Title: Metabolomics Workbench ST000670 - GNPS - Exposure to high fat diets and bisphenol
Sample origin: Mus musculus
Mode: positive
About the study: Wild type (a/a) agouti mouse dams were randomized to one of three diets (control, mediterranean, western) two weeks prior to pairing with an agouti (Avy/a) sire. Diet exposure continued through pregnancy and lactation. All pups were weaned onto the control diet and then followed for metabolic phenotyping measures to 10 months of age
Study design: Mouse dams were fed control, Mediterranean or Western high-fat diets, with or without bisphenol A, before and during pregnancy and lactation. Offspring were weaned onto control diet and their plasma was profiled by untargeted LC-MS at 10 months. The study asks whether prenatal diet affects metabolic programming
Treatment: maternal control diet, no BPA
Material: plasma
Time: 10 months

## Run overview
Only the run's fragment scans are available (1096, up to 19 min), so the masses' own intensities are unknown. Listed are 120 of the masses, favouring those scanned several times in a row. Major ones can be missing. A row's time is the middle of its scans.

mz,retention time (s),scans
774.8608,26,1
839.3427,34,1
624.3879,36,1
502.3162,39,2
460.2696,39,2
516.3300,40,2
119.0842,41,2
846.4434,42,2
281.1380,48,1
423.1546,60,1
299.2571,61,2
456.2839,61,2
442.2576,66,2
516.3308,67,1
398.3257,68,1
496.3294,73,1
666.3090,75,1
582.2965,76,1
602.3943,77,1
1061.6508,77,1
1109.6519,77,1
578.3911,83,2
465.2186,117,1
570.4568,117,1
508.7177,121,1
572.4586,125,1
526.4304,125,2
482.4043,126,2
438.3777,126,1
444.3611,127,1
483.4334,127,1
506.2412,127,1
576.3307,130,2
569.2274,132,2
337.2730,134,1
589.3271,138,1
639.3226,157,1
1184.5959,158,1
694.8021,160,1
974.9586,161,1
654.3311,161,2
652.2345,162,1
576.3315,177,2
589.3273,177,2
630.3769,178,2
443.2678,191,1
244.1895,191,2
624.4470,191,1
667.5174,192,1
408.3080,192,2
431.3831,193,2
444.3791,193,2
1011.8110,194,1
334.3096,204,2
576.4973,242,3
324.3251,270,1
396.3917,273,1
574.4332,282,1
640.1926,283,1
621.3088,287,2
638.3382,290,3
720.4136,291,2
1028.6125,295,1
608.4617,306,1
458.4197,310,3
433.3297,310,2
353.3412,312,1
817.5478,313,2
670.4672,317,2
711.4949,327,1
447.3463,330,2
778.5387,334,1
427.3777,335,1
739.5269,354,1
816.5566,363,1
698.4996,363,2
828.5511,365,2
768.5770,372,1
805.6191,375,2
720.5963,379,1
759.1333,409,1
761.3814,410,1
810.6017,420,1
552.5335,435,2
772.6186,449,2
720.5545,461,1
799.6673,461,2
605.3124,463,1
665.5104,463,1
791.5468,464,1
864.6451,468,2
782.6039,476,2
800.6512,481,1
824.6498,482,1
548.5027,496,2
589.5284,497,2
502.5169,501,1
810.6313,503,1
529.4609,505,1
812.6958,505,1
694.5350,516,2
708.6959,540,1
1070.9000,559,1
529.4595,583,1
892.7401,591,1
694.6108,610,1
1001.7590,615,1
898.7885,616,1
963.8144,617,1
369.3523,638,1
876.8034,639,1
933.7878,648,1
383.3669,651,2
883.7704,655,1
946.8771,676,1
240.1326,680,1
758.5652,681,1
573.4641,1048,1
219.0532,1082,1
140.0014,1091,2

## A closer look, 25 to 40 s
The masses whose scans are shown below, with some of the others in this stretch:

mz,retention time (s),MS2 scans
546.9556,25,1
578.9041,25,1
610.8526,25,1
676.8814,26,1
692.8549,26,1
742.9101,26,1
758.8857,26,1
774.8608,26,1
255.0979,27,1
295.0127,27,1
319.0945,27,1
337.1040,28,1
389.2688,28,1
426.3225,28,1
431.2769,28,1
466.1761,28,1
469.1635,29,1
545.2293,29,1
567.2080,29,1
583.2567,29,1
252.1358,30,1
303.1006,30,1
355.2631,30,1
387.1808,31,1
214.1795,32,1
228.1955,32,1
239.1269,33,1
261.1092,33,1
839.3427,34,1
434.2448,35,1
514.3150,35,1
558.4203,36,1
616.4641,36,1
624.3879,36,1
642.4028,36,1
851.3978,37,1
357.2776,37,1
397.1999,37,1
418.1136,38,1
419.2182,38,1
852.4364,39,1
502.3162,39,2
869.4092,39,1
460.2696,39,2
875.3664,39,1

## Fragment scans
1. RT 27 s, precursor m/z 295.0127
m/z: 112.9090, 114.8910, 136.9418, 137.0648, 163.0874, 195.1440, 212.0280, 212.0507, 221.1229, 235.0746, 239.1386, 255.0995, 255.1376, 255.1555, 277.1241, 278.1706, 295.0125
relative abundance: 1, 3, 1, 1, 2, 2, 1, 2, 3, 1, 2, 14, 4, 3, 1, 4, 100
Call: Reads as inorganic or metal-containing ion. This scan alone may not settle the call.

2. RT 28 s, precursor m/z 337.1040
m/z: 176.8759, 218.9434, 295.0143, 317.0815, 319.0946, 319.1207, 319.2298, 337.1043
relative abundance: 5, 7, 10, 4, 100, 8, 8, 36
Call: Losses from the precursor: H2O to 319.0946. Tentative formulas, best first: C15H17N2O7+, score 0.38.

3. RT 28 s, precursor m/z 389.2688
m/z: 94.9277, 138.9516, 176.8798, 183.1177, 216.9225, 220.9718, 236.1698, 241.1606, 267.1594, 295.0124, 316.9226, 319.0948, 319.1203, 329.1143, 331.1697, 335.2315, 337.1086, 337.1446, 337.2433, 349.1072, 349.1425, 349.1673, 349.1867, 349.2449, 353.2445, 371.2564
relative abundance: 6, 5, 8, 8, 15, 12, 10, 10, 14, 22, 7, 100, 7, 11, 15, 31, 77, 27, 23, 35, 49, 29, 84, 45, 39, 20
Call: Losses from the precursor: H2O to 371.2564. Ion formula probably C24H37O4+.

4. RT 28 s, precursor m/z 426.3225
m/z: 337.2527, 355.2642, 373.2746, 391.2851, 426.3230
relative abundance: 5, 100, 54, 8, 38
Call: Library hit: cholic acid; C24H40O5; [M+NH4]+; CC(CCC(=O)O)C1CCC2C3C(O)CC4CC(O)CCC4(C)C3CC(O)C12C.

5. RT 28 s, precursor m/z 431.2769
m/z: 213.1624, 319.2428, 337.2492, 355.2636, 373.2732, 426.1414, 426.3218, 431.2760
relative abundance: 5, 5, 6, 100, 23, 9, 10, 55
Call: Comes out with scan 4, and the two masses fit one molecule, C24H40O5, as [M+NH4]+ there and [M+Na]+ here. Tentative: cholic acid (C24H40O5, [M+Na]+), CC(CCC(=O)O)C1CCC2C3C(O)CC4CC(O)CCC4(C)C3CC(O)C12C, or a close isomer. Could also be 3a,4b,7a-trihydroxy-5b-cholanoic acid (CC(CCC(=O)O)C1CCC2C3C(O)CC4C(O)C(O)CCC4(C)C3CCC12C).

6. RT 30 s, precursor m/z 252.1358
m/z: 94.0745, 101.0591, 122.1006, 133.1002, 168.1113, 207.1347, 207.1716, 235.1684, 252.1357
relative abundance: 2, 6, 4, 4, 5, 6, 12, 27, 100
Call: Composition C12H23KNO2+; not identified further. Another ion of the same compound would help confirm this.

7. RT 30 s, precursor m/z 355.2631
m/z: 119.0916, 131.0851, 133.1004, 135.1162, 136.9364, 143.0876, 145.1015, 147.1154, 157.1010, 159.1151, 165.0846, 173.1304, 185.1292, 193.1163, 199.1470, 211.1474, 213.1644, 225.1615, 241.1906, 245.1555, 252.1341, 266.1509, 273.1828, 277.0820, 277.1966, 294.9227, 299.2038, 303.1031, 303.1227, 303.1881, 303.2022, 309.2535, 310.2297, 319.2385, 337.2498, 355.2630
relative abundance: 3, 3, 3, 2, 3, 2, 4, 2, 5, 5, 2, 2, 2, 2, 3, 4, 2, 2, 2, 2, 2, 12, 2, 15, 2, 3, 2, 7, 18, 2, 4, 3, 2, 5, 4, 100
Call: Ion formula probably C24H35O2+.

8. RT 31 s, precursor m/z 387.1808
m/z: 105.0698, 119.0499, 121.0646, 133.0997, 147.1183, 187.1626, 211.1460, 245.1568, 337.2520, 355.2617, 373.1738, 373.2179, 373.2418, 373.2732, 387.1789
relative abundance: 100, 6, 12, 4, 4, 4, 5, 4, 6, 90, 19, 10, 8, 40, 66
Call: C22H27O6+; most likely C22H26O6 as [M+H]+. No structure assigned.

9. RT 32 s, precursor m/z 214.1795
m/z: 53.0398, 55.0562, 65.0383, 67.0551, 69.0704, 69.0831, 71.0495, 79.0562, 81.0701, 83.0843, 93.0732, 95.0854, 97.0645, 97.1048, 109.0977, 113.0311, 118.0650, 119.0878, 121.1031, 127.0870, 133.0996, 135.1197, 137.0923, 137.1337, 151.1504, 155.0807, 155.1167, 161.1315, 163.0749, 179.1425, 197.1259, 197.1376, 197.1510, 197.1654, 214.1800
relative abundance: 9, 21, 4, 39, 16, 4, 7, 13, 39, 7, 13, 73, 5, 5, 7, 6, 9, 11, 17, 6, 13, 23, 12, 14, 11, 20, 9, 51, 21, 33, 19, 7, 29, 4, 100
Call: Composition C12H24NO2+; not identified further.

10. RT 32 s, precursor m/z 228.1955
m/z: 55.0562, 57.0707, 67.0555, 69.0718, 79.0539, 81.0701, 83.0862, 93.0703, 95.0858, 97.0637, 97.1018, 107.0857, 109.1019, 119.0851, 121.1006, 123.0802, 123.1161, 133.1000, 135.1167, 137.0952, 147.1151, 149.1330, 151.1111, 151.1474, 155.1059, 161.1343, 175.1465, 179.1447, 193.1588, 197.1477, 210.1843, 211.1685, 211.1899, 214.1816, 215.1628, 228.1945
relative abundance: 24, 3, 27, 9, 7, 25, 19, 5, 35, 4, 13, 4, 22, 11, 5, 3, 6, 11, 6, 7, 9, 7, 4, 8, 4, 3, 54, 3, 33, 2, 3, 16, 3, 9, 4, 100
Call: Losses from the precursor: NH3 to 211.1685, H2O + NH3 to 193.1588. Composition C13H26NO2+; not identified further. Class: Fatty Acyls.

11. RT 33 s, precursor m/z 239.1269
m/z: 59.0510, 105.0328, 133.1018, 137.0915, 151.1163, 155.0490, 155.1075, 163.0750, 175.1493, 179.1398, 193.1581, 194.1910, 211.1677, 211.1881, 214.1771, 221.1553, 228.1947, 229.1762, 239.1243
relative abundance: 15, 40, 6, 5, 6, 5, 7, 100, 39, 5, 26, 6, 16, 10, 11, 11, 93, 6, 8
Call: C13H19O4+; most likely C13H18O4 as [M+H]+. No structure assigned.

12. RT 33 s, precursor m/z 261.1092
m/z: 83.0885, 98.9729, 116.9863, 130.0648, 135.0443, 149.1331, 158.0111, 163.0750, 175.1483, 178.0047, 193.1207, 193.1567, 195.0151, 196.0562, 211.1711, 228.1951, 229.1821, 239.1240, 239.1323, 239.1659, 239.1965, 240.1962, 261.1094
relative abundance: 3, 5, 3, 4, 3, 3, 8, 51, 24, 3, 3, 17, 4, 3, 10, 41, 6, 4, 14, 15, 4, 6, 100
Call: Appears at about the same time as scan 11, and the two masses fit one molecule, C13H18O4, as [M+H]+ there and [M+Na]+ here. That would make the ion C13H18NaO4+.

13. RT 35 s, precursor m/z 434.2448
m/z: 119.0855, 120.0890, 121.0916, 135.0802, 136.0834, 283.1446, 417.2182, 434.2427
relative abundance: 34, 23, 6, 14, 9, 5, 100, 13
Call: Losses from the precursor: NH3 to 417.2182. By mass alone: 119.0855 C9H11+. Tentative formulas, best first: C26H32N3O3+, score 0.83. The first would be C26H31N3O3 as [M+H]+.

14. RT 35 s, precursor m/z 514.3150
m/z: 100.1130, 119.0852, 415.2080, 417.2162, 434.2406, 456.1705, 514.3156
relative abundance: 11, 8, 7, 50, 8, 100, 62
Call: By mass alone: 119.0852 C9H11+, 100.1130 C6H14N+.

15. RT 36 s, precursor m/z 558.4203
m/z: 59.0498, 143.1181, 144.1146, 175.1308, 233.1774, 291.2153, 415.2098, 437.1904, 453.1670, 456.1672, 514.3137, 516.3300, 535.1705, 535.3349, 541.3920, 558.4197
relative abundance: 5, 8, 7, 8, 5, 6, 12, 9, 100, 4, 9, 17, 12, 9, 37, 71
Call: Losses from the precursor: NH3 to 541.3920. Ion formula probably C27H60NO10+. This scan alone may not settle the call. Much of the strong signal is not assigned to this ion.

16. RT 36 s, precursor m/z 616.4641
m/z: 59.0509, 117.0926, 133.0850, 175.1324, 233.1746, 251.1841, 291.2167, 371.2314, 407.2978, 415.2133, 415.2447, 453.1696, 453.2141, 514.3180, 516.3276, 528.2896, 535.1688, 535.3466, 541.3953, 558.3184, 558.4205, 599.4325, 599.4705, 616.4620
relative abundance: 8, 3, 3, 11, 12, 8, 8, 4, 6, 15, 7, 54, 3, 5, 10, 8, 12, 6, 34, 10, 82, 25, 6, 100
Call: Peaks explained: 599.4325 C30H63O11+, 541.3953 C27H57O10+. Ion formula probably C30H66NO11+.

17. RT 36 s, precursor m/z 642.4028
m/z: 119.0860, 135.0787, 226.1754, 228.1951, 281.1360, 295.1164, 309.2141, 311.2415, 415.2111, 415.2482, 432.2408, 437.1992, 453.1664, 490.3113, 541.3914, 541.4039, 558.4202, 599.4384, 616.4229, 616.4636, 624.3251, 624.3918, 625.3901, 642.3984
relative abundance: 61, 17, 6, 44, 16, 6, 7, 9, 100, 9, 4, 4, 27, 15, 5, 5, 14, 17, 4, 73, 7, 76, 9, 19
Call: Losses from the precursor: H2O to 624.3918. By mass alone: 119.0860 C9H11+.

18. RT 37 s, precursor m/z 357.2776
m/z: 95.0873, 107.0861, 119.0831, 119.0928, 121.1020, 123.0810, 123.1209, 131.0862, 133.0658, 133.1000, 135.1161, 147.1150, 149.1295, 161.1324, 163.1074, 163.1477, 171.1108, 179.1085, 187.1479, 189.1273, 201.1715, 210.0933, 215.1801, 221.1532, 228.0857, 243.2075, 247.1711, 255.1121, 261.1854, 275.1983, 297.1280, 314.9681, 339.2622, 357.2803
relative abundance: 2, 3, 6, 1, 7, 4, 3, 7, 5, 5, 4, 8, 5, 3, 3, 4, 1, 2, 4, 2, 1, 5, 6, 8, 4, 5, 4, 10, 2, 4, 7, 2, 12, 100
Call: Ion formula probably C24H37O2+.

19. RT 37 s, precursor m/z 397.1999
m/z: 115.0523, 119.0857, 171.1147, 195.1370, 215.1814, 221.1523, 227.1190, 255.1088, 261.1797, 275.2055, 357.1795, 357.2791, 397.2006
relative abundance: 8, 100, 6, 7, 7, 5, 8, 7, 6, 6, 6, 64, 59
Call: Composition C24H29O5+; not identified further. This scan alone may not settle the call.
Candidates for C24H30O6 [M+H-H2O]+, with the chance of each:
Dimethyldibenzylidene sorbitol, Cc1ccc(C2OC3COC(c4ccc(C)c(C)c4)OC3C(C(O)CO)O2)cc1C: 0.17
Cc1ccc(C)c(C2OC3COC(c4cc(C)ccc4C)OC3C(C(O)CO)O2)c1: 0.06
not listed: 0.77

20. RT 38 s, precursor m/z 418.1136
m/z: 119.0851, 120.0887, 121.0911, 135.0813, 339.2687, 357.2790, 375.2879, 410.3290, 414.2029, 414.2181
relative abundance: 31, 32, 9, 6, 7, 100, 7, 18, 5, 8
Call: By mass alone: 135.0813 C9H11O+, 119.0851 C9H11+.

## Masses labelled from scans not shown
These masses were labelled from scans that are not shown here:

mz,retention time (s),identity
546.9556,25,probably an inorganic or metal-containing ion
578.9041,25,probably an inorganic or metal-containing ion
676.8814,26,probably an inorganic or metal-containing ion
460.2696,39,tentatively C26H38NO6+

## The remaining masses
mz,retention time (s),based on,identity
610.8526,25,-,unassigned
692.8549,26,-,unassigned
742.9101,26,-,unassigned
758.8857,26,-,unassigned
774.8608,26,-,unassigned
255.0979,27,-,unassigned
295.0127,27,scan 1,probably an inorganic or metal-containing ion
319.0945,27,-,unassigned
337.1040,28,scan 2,unassigned
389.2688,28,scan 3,tentatively C24H37O4+
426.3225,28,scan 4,"putatively cholic acid, C24H40O5 [M+NH4]+"
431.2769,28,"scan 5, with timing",probably [M+Na]+ of the molecule that gives 426.3225 (putatively cholic acid)
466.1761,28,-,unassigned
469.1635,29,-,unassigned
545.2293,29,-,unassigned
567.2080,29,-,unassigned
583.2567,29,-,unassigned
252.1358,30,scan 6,probably C12H23KNO2+
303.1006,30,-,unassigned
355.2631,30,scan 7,tentatively C24H35O2+
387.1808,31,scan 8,probably C22H26O6 [M+H]+
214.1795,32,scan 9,C12H24NO2+
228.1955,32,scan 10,C13H26NO2+
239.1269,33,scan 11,probably C13H18O4 [M+H]+
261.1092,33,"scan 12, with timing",probably [M+Na]+ of the molecule that gives 239.1269 (C13H18O4)
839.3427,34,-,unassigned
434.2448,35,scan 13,unassigned
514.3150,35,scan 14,unassigned
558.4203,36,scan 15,tentatively C27H60NO10+ (the spectrum may be mixed)
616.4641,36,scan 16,"tentatively C30H66NO11+, in a PEG-type series, so probably a contaminant"
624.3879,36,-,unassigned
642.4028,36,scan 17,unassigned
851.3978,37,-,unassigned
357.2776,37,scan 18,tentatively C24H37O2+
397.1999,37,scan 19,probably C24H29O5+
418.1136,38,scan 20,unassigned
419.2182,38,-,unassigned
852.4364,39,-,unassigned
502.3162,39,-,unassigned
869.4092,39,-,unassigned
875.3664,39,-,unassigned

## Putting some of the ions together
- At 28 s, 2 masses probably come from one molecule, putatively cholic acid (C24H40O5): 426.3225 [M+NH4]+ and 431.2769 [M+Na]+.
- At 33 s, 2 masses probably come from one molecule, C13H18O4: 239.1269 [M+H]+ and 261.1092 [M+Na]+.